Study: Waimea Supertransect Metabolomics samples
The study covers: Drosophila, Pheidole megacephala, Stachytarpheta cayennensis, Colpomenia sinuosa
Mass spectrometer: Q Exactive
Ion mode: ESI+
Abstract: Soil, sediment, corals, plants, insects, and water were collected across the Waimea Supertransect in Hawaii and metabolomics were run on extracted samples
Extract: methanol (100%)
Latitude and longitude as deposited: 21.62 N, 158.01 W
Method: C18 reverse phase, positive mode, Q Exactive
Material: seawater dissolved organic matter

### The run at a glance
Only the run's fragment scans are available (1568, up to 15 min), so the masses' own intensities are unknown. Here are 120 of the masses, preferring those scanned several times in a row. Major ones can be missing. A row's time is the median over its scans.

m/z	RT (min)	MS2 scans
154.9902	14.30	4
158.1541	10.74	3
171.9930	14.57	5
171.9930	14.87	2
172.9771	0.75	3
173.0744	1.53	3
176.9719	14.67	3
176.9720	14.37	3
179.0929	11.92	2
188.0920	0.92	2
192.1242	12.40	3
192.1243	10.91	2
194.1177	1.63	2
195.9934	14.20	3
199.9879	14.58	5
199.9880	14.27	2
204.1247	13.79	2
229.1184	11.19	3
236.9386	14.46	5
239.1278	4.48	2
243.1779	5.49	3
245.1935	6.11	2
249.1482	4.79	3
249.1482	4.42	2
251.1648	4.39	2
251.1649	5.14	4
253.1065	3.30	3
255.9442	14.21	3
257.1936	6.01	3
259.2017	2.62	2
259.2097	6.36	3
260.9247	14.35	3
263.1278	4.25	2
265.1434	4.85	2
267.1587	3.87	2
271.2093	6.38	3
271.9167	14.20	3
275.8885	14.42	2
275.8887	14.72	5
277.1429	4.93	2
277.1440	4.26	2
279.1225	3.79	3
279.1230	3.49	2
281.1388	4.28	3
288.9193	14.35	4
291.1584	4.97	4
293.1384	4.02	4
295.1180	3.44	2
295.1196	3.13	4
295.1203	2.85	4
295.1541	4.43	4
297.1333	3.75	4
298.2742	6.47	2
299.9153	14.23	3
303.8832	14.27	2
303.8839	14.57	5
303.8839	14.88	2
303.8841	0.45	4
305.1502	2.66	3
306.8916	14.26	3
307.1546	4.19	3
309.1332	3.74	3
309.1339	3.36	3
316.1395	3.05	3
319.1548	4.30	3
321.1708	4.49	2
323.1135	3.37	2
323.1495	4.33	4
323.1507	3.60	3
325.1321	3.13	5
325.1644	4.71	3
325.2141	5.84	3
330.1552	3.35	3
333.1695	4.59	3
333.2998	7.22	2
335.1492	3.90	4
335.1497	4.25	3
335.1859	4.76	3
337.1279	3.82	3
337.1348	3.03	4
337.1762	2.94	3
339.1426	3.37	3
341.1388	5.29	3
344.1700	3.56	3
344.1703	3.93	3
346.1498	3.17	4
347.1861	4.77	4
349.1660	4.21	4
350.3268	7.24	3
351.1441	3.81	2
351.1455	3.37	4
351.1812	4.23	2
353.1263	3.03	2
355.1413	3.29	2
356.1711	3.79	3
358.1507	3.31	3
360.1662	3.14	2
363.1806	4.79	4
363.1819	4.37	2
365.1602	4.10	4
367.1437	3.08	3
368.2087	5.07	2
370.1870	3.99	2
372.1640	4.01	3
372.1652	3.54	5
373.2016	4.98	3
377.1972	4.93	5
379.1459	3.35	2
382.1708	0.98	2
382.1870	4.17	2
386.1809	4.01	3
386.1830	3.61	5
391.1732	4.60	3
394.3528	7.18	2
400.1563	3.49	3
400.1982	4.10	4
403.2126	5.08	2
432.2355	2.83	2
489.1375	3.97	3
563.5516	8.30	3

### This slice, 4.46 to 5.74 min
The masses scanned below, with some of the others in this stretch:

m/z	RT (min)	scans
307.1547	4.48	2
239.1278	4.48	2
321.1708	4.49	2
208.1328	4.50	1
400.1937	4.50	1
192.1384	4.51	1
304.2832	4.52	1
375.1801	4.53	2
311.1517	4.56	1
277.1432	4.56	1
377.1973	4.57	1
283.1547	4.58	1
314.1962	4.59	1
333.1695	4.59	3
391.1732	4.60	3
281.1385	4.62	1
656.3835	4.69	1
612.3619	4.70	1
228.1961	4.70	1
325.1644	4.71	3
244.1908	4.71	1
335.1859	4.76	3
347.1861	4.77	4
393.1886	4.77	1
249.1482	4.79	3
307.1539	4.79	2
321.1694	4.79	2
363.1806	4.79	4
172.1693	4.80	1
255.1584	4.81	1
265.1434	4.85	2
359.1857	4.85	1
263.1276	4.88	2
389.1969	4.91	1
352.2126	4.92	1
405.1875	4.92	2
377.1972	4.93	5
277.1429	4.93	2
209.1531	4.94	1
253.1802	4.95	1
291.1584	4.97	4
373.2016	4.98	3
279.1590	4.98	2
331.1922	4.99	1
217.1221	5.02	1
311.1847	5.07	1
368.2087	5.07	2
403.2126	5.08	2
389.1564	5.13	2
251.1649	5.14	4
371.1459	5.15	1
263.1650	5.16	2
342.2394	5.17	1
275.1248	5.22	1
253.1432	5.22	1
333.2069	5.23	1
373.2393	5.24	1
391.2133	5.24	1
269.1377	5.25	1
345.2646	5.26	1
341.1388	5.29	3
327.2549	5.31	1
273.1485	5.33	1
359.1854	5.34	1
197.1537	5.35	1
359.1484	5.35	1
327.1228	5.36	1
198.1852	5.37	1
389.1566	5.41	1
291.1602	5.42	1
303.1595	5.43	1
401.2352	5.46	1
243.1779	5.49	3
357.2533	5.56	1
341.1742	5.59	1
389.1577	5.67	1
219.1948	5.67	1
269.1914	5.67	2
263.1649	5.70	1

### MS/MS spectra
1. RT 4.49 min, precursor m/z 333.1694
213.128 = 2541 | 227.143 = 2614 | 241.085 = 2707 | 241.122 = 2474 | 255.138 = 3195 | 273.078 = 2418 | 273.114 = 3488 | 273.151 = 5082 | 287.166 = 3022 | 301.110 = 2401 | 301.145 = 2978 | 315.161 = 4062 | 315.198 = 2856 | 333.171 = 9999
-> The ion is C19H25O5+. (p = 1.00).
Fragment ions:
  213.128 = C15H17O+
  241.122 = C16H17O2+ (C3H8O3 lost)
  255.138 = C17H19O2+ (C2H6O3 lost)
  273.114 = C16H17O4+ (C3H8O lost)
  273.151 = C17H21O3+ (C2H4O2 lost)
  287.166 = C18H23O3+ (CH2O2 lost)
  301.145 = C18H21O4+ (CH4O lost)
  315.161 = C19H23O4+ (H2O lost)
  333.171 = precursor

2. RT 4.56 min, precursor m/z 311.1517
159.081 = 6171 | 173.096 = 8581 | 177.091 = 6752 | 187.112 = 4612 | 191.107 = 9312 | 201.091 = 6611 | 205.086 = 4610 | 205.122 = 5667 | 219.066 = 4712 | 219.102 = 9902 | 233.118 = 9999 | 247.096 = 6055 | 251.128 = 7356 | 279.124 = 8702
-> Candidate ion formulas, none certain: C16H24ClN2O2+ 0.19. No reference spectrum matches.

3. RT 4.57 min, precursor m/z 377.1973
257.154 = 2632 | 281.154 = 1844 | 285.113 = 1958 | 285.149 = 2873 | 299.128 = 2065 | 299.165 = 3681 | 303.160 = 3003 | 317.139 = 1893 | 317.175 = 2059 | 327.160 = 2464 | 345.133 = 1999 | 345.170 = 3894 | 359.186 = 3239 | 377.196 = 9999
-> Tentative composition C21H29O6+. (p = 0.65).
Fragment ions:
  257.154 = C17H21O2+
  281.154 = C19H21O2+
  285.149 = C18H21O3+ (C3H8O3 lost)
  299.128 = C18H19O4+
  299.165 = C19H23O3+ (C2H6O3 lost)
  303.160 = C18H23O4+ (C3H6O2 lost)
  317.139 = C18H21O5+ (C3H8O lost)
  317.175 = C19H25O4+ (C2H4O2 lost)
  327.160 = C20H23O4+
  345.170 = C20H25O5+ (CH4O lost)
  359.186 = C21H27O5+ (H2O lost)
  377.196 = precursor

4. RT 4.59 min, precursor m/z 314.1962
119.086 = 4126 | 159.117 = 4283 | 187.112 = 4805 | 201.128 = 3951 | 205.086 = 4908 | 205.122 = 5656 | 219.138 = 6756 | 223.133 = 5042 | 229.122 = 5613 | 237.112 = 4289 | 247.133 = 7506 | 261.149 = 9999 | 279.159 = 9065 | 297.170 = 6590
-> Tentative composition C16H28NO5+. (p = 0.89).
Fragment ions:
  119.086 = C9H11+
  159.117 = C12H15+
  187.112 = C13H15O+
  201.128 = C14H17O+
  205.122 = C13H17O2+
  219.138 = C14H19O2+
  223.133 = C13H19O3+ (C3H9NO2 lost)
  229.122 = C15H17O2+
  237.112 = C13H17O4+
  247.133 = C15H19O3+
  261.149 = C16H21O3+ (2 H2O + NH3 lost)
  279.159 = C16H23O4+ (H2O + NH3 lost)
  297.170 = C16H25O5+ (NH3 lost)

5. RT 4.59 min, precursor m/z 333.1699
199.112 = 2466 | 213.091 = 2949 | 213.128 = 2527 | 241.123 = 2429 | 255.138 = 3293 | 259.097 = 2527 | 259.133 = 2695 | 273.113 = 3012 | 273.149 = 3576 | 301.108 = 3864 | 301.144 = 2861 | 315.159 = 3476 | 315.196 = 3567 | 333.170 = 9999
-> The ion is C19H25O5+. (p = 1.00).
Fragment ions:
  199.112 = C14H15O+
  213.091 = C14H13O2+
  213.128 = C15H17O+
  241.123 = C16H17O2+ (C3H8O3 lost)
  255.138 = C17H19O2+ (C2H6O3 lost)
  259.097 = C15H15O4+ (C4H10O lost)
  259.133 = C16H19O3+ (C3H6O2 lost)
  273.113 = C16H17O4+ (C3H8O lost)
  273.149 = C17H21O3+ (C2H4O2 lost)
  301.144 = C18H21O4+ (CH4O lost)
  315.159 = C19H23O4+ (H2O lost)
  333.170 = precursor

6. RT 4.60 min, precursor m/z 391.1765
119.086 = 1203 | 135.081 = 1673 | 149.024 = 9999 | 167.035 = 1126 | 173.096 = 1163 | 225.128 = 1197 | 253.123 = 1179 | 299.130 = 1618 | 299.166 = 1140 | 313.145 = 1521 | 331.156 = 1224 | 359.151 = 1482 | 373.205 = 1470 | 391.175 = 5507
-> Ion C21H27O7+, likely [M+H]+ of C21H26O7; structure open. (p = 0.76).
Fragment ions:
  119.086 = C9H11+
  135.081 = C9H11O+
  149.024 = C8H5O3+
  167.035 = C8H7O4+
  173.096 = C12H13O+
  225.128 = C16H17O+
  253.123 = C17H17O2+
  299.130 = C18H19O4+ (C3H8O3 lost)
  299.166 = C19H23O3+ (C2H4O4 lost)
  313.145 = C19H21O4+ (C2H6O3 lost)
  331.156 = C19H23O5+ (C2H4O2 lost)
  359.151 = C20H23O6+ (CH4O lost)
  391.175 = precursor

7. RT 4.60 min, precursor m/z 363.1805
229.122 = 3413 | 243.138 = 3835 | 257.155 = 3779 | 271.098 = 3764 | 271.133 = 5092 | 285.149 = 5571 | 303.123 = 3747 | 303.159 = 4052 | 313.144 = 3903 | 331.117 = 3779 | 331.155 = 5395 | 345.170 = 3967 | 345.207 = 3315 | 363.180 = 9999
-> Ion C20H27O6+, likely [M+H]+ of C20H26O6; structure open. (p = 0.87).
Fragment ions:
  229.122 = C15H17O2+
  243.138 = C16H19O2+
  257.155 = C17H21O2+
  271.133 = C17H19O3+ (C3H8O3 lost)
  285.149 = C18H21O3+ (C2H6O3 lost)
  303.123 = C17H19O5+ (C3H8O lost)
  303.159 = C18H23O4+ (C2H4O2 lost)
  313.144 = C19H21O4+
  331.155 = C19H23O5+ (CH4O lost)
  345.170 = C20H25O5+ (H2O lost)
  363.180 = precursor

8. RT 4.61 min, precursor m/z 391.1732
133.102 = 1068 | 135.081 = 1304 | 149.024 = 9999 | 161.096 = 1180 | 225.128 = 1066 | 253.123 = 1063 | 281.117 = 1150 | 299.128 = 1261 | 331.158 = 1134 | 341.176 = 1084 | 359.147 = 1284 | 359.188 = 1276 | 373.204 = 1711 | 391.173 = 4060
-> Ion C21H27O7+, likely [M+H]+ of C21H26O7; structure open. This scan alone may not settle the call. (p = 0.79).
Fragment ions:
  133.102 = C10H13+
  135.081 = C9H11O+
  149.024 = C8H5O3+
  161.096 = C11H13O+
  225.128 = C16H17O+
  253.123 = C17H17O2+
  281.117 = C18H17O3+
  299.128 = C18H19O4+ (C3H8O3 lost)
  391.173 = precursor
Chance of each structure for C21H26O7 [M+H]+:
  Salvinorin B, COC(=O)C1CC(O)C(=O)C2C1(C)CCC1C(=O)OC(c3ccoc3)CC12C, p=35%
  C=C1CC23CC1(O)CCC2C12C=COC(O1)C(C)(C(=O)OC)C2C3C(=O)OC, p=9%
  COC1=CC(O)C2CC3OC(=O)CC4C(C)=C(OC)C(=O)C(C2(C)C1=O)C34C, p=5%
  COC1=CCC2CC3OC(=O)CC4(O)C(C)=C(OC)C(=O)C(C2(C)C1=O)C34C (in silico), p=3%
  something else, p=48%

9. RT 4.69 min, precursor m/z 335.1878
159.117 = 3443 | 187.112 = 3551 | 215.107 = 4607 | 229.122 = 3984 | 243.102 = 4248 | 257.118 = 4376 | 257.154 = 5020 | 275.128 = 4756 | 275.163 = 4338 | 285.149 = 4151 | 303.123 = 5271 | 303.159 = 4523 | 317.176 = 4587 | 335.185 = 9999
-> The ion is C19H27O5+. (p = 0.99).
Fragment ions:
  159.117 = C12H15+
  187.112 = C13H15O+
  215.107 = C14H15O2+
  229.122 = C15H17O2+
  257.118 = C16H17O3+
  257.154 = C17H21O2+ (C2H6O3 lost)
  275.128 = C16H19O4+ (C3H8O lost)
  285.149 = C18H21O3+
  303.159 = C18H23O4+ (CH4O lost)
  317.176 = C19H25O4+ (H2O lost)
  335.185 = precursor

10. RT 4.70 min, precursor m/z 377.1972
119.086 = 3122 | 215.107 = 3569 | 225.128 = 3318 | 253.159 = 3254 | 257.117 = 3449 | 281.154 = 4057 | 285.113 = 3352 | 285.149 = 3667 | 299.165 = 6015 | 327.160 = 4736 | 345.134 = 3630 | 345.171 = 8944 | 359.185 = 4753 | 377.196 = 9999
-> Tentative composition C21H29O6+. (p = 0.80).
Fragment ions:
  119.086 = C9H11+
  215.107 = C14H15O2+
  225.128 = C16H17O+
  253.159 = C18H21O+
  257.117 = C16H17O3+
  281.154 = C19H21O2+
  285.149 = C18H21O3+ (C3H8O3 lost)
  299.165 = C19H23O3+ (C2H6O3 lost)
  327.160 = C20H23O4+
  345.171 = C20H25O5+ (CH4O lost)
  359.185 = C21H27O5+ (H2O lost)
  377.196 = precursor

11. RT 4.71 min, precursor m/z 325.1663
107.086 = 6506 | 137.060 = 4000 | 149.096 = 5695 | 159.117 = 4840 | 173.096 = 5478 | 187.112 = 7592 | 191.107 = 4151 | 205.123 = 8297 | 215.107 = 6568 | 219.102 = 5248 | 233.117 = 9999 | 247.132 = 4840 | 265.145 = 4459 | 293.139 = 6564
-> Ion C17H25O6+, likely [M+H]+ of C17H24O6; structure open. (p = 0.90).
Fragment ions:
  107.086 = C8H11+
  137.060 = C8H9O2+
  149.096 = C10H13O+
  159.117 = C12H15+
  173.096 = C12H13O+
  187.112 = C13H15O+
  191.107 = C12H15O2+
  205.123 = C13H17O2+
  215.107 = C14H15O2+
  219.102 = C13H15O3+
  233.117 = C14H17O3+ (C3H8O3 lost)
  247.132 = C15H19O3+ (C2H6O3 lost)
  265.145 = C15H21O4+ (C2H4O2 lost)
  293.139 = C16H21O5+ (CH4O lost)

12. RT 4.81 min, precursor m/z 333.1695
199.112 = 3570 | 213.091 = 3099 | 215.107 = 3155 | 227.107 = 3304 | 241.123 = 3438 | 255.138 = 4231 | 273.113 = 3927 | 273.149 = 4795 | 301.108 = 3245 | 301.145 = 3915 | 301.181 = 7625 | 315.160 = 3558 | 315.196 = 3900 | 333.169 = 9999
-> The ion is C19H25O5+. (p = 1.00).
Fragment ions:
  199.112 = C14H15O+
  213.091 = C14H13O2+
  215.107 = C14H15O2+
  227.107 = C15H15O2+
  241.123 = C16H17O2+ (C3H8O3 lost)
  255.138 = C17H19O2+ (C2H6O3 lost)
  273.113 = C16H17O4+ (C3H8O lost)
  273.149 = C17H21O3+ (C2H4O2 lost)
  301.145 = C18H21O4+ (CH4O lost)
  315.160 = C19H23O4+ (H2O lost)
  333.169 = precursor

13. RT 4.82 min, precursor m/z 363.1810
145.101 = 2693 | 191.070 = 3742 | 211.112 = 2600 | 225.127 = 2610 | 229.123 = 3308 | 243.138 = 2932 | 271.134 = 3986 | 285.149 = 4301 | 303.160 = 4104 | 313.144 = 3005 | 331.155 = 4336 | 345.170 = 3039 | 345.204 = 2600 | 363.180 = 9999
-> Ion C20H27O6+, likely [M+H]+ of C20H26O6; structure open. (p = 0.86).
Fragment ions:
  145.101 = C11H13+
  191.070 = C11H11O3+
  211.112 = C15H15O+
  225.127 = C16H17O+
  229.123 = C15H17O2+
  243.138 = C16H19O2+
  271.134 = C17H19O3+ (C3H8O3 lost)
  285.149 = C18H21O3+ (C2H6O3 lost)
  303.160 = C18H23O4+ (C2H4O2 lost)
  313.144 = C19H21O4+
  331.155 = C19H23O5+ (CH4O lost)
  345.170 = C20H25O5+ (H2O lost)
  363.180 = precursor

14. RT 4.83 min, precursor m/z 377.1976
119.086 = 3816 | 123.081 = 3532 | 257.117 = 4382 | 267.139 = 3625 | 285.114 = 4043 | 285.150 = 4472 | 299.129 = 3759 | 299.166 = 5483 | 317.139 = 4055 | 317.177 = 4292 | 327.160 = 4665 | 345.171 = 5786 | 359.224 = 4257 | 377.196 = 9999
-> Ion C21H29O6+, likely [M+H]+ of C21H28O6; structure open. (p = 0.85).
Fragment ions:
  119.086 = C9H11+
  123.081 = C8H11O+
  257.117 = C16H17O3+
  267.139 = C18H19O2+
  285.150 = C18H21O3+ (C3H8O3 lost)
  299.129 = C18H19O4+
  299.166 = C19H23O3+ (C2H6O3 lost)
  317.139 = C18H21O5+ (C3H8O lost)
  317.177 = C19H25O4+ (C2H4O2 lost)
  327.160 = C20H23O4+
  345.171 = C20H25O5+ (CH4O lost)
  377.196 = precursor

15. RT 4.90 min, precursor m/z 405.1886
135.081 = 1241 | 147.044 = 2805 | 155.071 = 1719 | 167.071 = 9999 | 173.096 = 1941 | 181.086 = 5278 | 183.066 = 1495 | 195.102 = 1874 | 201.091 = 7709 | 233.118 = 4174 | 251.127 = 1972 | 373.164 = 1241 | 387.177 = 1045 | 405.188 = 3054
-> Tentatively Fragransin B2, COc1cc(C2OC(c3cc(OC)c(O)c(OC)c3)C(C)C2C)cc(OC)c1O (C22H28O7, [M+H]+). This scan alone may not settle the call. (p = 0.58).
Fragment ions:
  135.081 = C9H11O+
  147.044 = C9H7O2+
  155.071 = C8H11O3+
  167.071 = C9H11O3+
  173.096 = C12H13O+
  181.086 = C10H13O3+
  183.066 = C9H11O4+
  195.102 = C11H15O3+
  201.091 = C13H13O2+
  233.118 = C14H17O3+
  405.188 = precursor
Chance of each structure for C22H28O7 [M+H]+:
  Fragransin B2, COc1cc(C2OC(c3cc(OC)c(O)c(OC)c3)C(C)C2C)cc(OC)c1O, p=58%
  something else, p=42%

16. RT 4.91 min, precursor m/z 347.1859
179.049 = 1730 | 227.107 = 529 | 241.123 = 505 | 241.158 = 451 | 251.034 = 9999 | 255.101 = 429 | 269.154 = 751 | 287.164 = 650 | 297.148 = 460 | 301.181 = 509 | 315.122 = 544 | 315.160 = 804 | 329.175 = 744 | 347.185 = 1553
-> The ion is C20H27O5+. Much of the strong signal is not assigned to this ion.

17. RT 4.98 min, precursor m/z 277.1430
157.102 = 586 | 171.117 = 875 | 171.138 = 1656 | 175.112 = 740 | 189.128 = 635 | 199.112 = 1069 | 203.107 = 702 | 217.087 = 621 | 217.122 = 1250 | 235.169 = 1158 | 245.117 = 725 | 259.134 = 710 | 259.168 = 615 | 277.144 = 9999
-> The ion is C16H21O4+. (p = 1.00).
Fragment ions:
  157.102 = C12H13+
  171.117 = C13H15+
  175.112 = C12H15O+
  189.128 = C13H17O+ (C3H4O3 lost)
  199.112 = C14H15O+ (C2H6O3 lost)
  203.107 = C13H15O2+ (C3H6O2 lost)
  217.087 = C13H13O3+ (C3H8O lost)
  217.122 = C14H17O2+ (C2H4O2 lost)
  245.117 = C15H17O3+ (CH4O lost)
  259.134 = C16H19O3+ (H2O lost)
  277.144 = precursor

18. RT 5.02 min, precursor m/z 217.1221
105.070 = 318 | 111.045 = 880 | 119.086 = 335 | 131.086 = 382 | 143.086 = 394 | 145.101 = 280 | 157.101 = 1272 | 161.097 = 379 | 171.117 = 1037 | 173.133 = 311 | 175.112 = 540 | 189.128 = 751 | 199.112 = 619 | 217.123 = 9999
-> The ion is C14H17O2+. This scan alone may not settle the call. (p = 0.98).
Fragment ions:
  105.070 = C8H9+
  111.045 = C6H7O2+
  119.086 = C9H11+ (C5H6O2 lost)
  131.086 = C10H11+ (C4H6O2 lost)
  143.086 = C11H11+ (C3H6O2 lost)
  145.101 = C11H13+ (C3H4O2 lost)
  157.101 = C12H13+ (C2H4O2 lost)
  161.097 = C11H13O+ (C3H4O lost)
  171.117 = C13H15+ (CH2O2 lost)
  173.133 = C13H17+ (CO2 lost)
  175.112 = C12H15O+ (C2H2O lost)
  189.128 = C13H17O+ (CO lost)
  199.112 = C14H15O+ (H2O lost)
  217.123 = precursor

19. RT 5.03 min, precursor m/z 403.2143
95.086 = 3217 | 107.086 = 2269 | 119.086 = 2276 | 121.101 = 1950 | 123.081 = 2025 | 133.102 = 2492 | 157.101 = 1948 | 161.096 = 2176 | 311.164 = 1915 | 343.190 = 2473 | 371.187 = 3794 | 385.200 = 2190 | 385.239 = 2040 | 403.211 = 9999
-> The ion is C23H31O6+. This scan alone may not settle the call. (p = 0.92).
Fragment ions:
  95.086 = C7H11+
  107.086 = C8H11+
  119.086 = C9H11+
  121.101 = C9H13+
  123.081 = C8H11O+
  133.102 = C10H13+
  157.101 = C12H13+
  161.096 = C11H13O+
  311.164 = C20H23O3+ (C3H8O3 lost)
  343.190 = C21H27O4+ (C2H4O2 lost)
  371.187 = C22H27O5+ (CH4O lost)
  403.211 = precursor

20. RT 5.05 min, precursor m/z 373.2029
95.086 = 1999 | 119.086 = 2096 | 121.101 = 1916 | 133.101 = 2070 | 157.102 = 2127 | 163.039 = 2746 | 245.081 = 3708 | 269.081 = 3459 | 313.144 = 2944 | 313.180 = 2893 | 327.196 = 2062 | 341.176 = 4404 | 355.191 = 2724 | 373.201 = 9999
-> Tentative composition C22H29O5+. (p = 0.69).
Fragment ions:
  95.086 = C7H11+
  119.086 = C9H11+
  121.101 = C9H13+
  133.101 = C10H13+
  157.102 = C12H13+
  163.039 = C9H7O3+
  245.081 = C14H13O4+
  313.144 = C19H21O4+ (C3H8O lost)
  313.180 = C20H25O3+ (C2H4O2 lost)
  327.196 = C21H27O3+ (CH2O2 lost)
  341.176 = C21H25O4+ (CH4O lost)
  355.191 = C22H27O4+ (H2O lost)
  373.201 = precursor
Chance of each structure for C22H28O5 [M+H]+:
  meprednisone, CC1CC2C3CCC4=CC(=O)C=CC4(C)C3C(=O)CC2(C)C1(O)C(=O)CO, p=34%
  something else, p=66%

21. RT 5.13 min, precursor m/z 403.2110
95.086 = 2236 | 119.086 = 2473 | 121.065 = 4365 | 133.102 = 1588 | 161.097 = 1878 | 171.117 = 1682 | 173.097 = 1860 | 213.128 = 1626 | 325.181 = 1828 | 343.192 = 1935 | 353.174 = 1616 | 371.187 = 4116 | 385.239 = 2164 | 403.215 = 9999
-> The ion is C23H31O6+. (p = 0.98).
Fragment ions:
  95.086 = C7H11+
  119.086 = C9H11+
  121.065 = C8H9O+
  133.102 = C10H13+
  161.097 = C11H13O+
  171.117 = C13H15+
  173.097 = C12H13O+
  213.128 = C15H17O+
  325.181 = C21H25O3+ (C2H6O3 lost)
  343.192 = C21H27O4+ (C2H4O2 lost)
  353.174 = C22H25O4+
  371.187 = C22H27O5+ (CH4O lost)
  403.215 = precursor

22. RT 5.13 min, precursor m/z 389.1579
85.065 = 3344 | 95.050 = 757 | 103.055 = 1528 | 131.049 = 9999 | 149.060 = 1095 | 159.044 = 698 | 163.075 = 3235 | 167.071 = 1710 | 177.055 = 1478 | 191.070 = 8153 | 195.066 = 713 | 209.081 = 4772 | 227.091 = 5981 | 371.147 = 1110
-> Mass differences fit H2O to 371.147. Small ions: 103.055 C8H7+, 95.050 C6H7O+, 85.065 C5H9O+. Candidate ion formulas, none certain: C21H25O7+ 0.44; C19H26NaO7+ 0.40; C16H25N2O9+ 0.10. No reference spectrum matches.

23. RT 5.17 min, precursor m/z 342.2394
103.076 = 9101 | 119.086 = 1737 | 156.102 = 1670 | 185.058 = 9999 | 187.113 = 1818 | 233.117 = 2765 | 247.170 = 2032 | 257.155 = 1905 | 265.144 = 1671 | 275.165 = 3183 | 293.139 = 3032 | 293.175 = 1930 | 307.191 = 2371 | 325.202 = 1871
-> Small ions: 119.086 C9H11+, 103.076 C5H11O2+. No confident formula. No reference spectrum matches.

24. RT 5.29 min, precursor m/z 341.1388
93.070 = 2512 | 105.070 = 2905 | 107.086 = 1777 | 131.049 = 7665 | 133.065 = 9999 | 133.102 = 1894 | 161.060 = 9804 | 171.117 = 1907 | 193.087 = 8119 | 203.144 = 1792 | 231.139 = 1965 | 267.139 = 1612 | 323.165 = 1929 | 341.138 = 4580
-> The ion is C20H21O5+. (p = 0.96).
Fragment ions:
  93.070 = C7H9+
  105.070 = C8H9+
  107.086 = C8H11+
  131.049 = C9H7O+
  133.065 = C9H9O+
  133.102 = C10H13+
  161.060 = C10H9O2+
  171.117 = C13H15+
  193.087 = C11H13O3+
  267.139 = C18H19O2+ (C2H2O3 lost)
  341.138 = precursor
Chance of each structure for C20H22O6 [M+H-H2O]+:
  COc1cc(C=CCOC(=O)C=CC2C=CC(O)=CC2)cc(OC)c1O, p=5%
  COC(=O)C1=COC(O)C2C1CC(OC(=O)C=Cc1ccccc1)C2C (in silico), p=5%
  something else, p=90%

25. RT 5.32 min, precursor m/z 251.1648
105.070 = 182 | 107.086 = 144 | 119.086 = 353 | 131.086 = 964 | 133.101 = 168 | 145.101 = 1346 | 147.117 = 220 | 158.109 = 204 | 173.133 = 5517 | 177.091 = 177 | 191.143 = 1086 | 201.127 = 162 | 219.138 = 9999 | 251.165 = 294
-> The ion is C15H23O3+. (p = 1.00).
Fragment ions:
  131.086 = C10H11+
  145.101 = C11H13+
  173.133 = C13H17+ (C2H6O3 lost)
  191.143 = C13H19O+ (C2H4O2 lost)
  219.138 = C14H19O2+ (CH4O lost)
  251.165 = precursor

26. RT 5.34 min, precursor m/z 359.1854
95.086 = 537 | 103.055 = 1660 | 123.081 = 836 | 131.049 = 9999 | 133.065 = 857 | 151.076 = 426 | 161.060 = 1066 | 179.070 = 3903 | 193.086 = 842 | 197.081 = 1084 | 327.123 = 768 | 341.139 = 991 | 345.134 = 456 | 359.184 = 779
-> The ion is C21H27O5+. (p = 0.93).
Fragment ions:
  95.086 = C7H11+
  103.055 = C8H7+
  123.081 = C8H11O+
  131.049 = C9H7O+
  133.065 = C9H9O+
  151.076 = C9H11O2+
  161.060 = C10H9O2+
  179.070 = C10H11O3+
  193.086 = C11H13O3+
  197.081 = C10H13O4+
  359.184 = precursor

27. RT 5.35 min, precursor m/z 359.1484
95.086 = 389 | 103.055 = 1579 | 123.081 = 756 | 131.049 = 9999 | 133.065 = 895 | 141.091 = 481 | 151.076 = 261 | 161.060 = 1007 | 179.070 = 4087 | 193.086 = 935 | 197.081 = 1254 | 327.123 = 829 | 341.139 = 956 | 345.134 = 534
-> Ion C20H23O6+, likely [M+H]+ of C20H22O6; structure open. (p = 0.86).
Fragment ions:
  103.055 = C8H7+
  123.081 = C8H11O+
  131.049 = C9H7O+
  133.065 = C9H9O+
  141.091 = C8H13O2+
  161.060 = C10H9O2+
  179.070 = C10H11O3+
  193.086 = C11H13O3+
  197.081 = C10H13O4+
  327.123 = C19H19O5+ (CH4O lost)
  341.139 = C20H21O5+ (H2O lost)
  345.134 = C19H21O6+ (CH2 lost)

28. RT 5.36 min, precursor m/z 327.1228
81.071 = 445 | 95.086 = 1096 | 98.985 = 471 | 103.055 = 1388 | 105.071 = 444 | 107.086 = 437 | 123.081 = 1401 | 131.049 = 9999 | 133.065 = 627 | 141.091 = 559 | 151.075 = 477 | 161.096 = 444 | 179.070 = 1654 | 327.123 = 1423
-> The ion is C19H19O5+. (p = 0.98).
Fragment ions:
  81.071 = C6H9+
  95.086 = C7H11+
  103.055 = C8H7+
  105.071 = C8H9+
  107.086 = C8H11+
  123.081 = C8H11O+
  131.049 = C9H7O+
  133.065 = C9H9O+
  141.091 = C8H13O2+
  151.075 = C9H11O2+
  161.096 = C11H13O+
  179.070 = C10H11O3+
  327.123 = precursor

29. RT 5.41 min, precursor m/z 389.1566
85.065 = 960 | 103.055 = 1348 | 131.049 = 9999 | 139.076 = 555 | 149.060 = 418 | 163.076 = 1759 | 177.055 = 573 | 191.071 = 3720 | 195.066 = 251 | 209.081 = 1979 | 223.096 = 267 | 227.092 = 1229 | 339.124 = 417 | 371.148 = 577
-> Candidate ion formulas, none certain: C16H25N2O9+ 0.59; C19H26NaO7+ 0.13. The first would be C16H24N2O9 as [M+H]+. If C16H25N2O9+: assigned product ions: 371.148 C16H23N2O8+, 227.092 C11H15O5+, 209.081 C11H13O4+, 191.071 C11H11O3+, 177.055 C10H9O3+, 163.076 C10H11O2+, 149.060 C9H9O2+, 139.076 C8H11O2+, 131.049 C9H7O+, 103.055 C8H7+, 85.065 C5H9O+. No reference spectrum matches.

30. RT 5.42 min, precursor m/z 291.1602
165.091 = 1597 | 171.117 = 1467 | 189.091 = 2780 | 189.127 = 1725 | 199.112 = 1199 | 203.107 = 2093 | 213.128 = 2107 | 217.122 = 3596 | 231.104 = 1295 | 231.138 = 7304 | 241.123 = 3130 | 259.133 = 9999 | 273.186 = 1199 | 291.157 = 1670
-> The ion is C17H23O4+. (p = 1.00).
Fragment ions:
  165.091 = C10H13O2+
  171.117 = C13H15+
  189.091 = C12H13O2+
  199.112 = C14H15O+ (C3H8O3 lost)
  203.107 = C13H15O2+ (C4H8O2 lost)
  213.128 = C15H17O+ (C2H6O3 lost)
  217.122 = C14H17O2+ (C3H6O2 lost)
  231.104 = C14H15O3+ (C3H8O lost)
  231.138 = C15H19O2+ (C2H4O2 lost)
  241.123 = C16H17O2+
  259.133 = C16H19O3+ (CH4O lost)
  291.157 = precursor

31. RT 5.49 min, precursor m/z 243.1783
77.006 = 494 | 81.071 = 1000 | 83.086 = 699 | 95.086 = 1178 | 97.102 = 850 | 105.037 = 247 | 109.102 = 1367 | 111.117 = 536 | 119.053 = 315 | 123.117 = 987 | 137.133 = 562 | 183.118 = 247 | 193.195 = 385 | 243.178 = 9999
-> Ion C14H27OS+, likely [M+H]+ of C14H26OS; structure open. (p = 0.77).
Fragment ions:
  77.006 = C2H5OS+
  81.071 = C6H9+
  83.086 = C6H11+
  95.086 = C7H11+
  97.102 = C7H13+
  105.037 = C4H9OS+
  109.102 = C8H13+
  111.117 = C8H15+
  119.053 = C5H11OS+
  123.117 = C9H15+
  137.133 = C10H17+
  193.195 = C14H25+ (H2OS lost)
  243.178 = precursor

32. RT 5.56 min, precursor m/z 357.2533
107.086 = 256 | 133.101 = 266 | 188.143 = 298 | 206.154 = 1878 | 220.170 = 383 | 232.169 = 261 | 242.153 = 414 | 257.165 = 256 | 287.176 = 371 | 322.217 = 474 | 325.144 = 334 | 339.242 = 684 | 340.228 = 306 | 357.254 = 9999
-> Formula only (level 4): ion C22H33N2O2+; adduct uncertain.
Fragment ions:
  107.086 = C8H11+
  133.101 = C10H13+
  188.143 = C13H18N+
  206.154 = C13H20NO+
  220.170 = C14H22NO+
  232.169 = C15H22NO+
  257.165 = C16H21N2O+
  287.176 = C17H23N2O2+ (C5H10 lost)
  322.217 = C22H28NO+ (H2O + NH3 lost)
  339.242 = C22H31N2O+ (H2O lost)
  340.228 = C22H30NO2+ (NH3 lost)
  357.254 = precursor

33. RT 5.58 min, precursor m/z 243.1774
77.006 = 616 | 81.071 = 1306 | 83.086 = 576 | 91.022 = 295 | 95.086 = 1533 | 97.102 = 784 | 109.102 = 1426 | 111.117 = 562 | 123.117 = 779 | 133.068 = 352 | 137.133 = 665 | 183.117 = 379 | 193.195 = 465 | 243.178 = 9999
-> Ion C14H27OS+, likely [M+H]+ of C14H26OS; structure open. (p = 0.78).
Fragment ions:
  77.006 = C2H5OS+
  81.071 = C6H9+
  83.086 = C6H11+
  91.022 = C3H7OS+
  95.086 = C7H11+
  97.102 = C7H13+
  109.102 = C8H13+
  111.117 = C8H15+
  123.117 = C9H15+
  133.068 = C6H13OS+
  137.133 = C10H17+
  193.195 = C14H25+ (H2OS lost)
  243.178 = precursor

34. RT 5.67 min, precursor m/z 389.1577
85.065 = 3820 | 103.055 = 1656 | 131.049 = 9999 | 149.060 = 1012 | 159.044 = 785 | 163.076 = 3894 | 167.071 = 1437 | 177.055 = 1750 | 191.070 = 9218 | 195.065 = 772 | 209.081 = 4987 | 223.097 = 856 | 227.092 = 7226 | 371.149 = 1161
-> Mass differences fit H2O to 371.149. Candidate ion formulas, none certain: C21H25O7+ 0.51. If C21H25O7+: peaks explained: 371.149 C21H23O6+, 227.092 C11H15O5+, 223.097 C12H15O4+, 209.081 C11H13O4+, 195.065 C10H11O4+, 191.070 C11H11O3+, 177.055 C10H9O3+, 167.071 C9H11O3+, 163.076 C10H11O2+, 159.044 C10H7O2+, 149.060 C9H9O2+, 131.049 C9H7O+, 103.055 C8H7+, 85.065 C5H9O+. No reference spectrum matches.

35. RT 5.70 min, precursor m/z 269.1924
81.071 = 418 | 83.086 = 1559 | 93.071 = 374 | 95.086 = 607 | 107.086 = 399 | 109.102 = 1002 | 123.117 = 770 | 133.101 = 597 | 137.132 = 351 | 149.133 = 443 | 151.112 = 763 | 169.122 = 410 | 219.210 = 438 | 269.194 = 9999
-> Small ions: 149.133 C11H17+, 137.132 C10H17+, 123.117 C9H15+, 109.102 C8H13+, 107.086 C8H11+, 95.086 C7H11+, 93.071 C7H9+, 83.086 C6H11+, 81.071 C6H9+. Candidate ion formulas, none certain: C16H29OS+ 0.10. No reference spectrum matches.

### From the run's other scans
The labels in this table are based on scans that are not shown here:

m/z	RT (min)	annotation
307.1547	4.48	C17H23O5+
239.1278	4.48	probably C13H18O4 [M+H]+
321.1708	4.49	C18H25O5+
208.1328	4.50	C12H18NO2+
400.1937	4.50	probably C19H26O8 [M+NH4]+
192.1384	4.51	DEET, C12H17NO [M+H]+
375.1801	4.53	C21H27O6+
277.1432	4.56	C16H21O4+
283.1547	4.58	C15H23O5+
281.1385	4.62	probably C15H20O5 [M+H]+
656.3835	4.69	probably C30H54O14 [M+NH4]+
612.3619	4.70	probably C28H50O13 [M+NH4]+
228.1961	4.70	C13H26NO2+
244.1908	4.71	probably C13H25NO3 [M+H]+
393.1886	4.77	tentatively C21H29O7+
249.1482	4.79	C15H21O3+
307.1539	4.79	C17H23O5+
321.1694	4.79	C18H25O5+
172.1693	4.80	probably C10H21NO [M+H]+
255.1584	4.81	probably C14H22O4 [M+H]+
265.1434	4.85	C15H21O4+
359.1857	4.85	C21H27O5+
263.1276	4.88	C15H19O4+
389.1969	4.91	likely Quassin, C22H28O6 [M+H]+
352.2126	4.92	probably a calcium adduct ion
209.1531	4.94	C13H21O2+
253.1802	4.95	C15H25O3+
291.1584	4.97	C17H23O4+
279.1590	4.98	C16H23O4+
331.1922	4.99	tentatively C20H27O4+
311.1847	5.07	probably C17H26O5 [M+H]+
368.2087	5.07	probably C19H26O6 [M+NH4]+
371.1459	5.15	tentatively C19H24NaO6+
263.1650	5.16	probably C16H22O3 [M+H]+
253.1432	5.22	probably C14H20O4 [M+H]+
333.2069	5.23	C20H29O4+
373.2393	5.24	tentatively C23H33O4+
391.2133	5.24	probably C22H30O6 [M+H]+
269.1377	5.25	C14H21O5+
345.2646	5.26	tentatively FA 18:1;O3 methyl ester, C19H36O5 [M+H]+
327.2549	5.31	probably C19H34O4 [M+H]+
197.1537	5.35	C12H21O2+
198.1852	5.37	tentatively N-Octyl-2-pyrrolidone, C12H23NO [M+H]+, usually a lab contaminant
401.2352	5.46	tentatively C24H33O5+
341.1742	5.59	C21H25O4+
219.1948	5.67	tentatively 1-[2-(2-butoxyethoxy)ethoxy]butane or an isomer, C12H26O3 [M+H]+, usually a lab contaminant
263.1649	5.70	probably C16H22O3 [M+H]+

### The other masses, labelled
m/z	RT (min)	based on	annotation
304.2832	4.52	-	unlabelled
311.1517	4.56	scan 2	unlabelled
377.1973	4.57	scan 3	tentatively C21H29O6+
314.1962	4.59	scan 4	tentatively C16H28NO5+
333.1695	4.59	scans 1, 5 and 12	C19H25O5+
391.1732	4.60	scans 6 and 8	probably C21H26O7 [M+H]+
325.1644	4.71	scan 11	probably C17H24O6 [M+H]+
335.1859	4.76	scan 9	C19H27O5+
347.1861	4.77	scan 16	probably C20H27O5+ (the spectrum may be mixed)
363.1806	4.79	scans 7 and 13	probably C20H26O6 [M+H]+
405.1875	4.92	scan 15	tentatively Fragransin B2, C22H28O7 [M+H]+
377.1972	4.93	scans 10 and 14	probably C21H28O6 [M+H]+
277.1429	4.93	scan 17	C16H21O4+
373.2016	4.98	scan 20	tentatively C22H29O5+
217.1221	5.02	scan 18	probably C14H17O2+
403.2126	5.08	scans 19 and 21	probably C23H31O6+
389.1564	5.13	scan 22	unlabelled
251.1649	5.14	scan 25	C15H23O3+
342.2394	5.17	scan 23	unlabelled
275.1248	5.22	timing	probably [M+Na]+ of the molecule that gives 253.1432 (C14H20O4)
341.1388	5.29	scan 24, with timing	probably [M+H-H2O]+ of the molecule that gives 359.1484 (C20H22O6)
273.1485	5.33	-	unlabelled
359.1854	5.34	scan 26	C21H27O5+
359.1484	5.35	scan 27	probably C20H22O6 [M+H]+
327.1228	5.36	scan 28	C19H19O5+
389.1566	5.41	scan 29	unlabelled
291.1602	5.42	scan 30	C17H23O4+
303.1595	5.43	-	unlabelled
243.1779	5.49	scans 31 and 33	probably C14H26OS [M+H]+
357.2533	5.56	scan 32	C22H33N2O2+
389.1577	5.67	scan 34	unlabelled
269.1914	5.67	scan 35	unlabelled

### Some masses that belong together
- At 5.22 min, 2 masses probably come from one molecule, C14H20O4: 253.1432 [M+H]+ and 275.1248 [M+Na]+.
- At 5.35 min, 2 masses probably come from one molecule, C20H22O6: 359.1484 [M+H]+ and 341.1388 [M+H-H2O]+.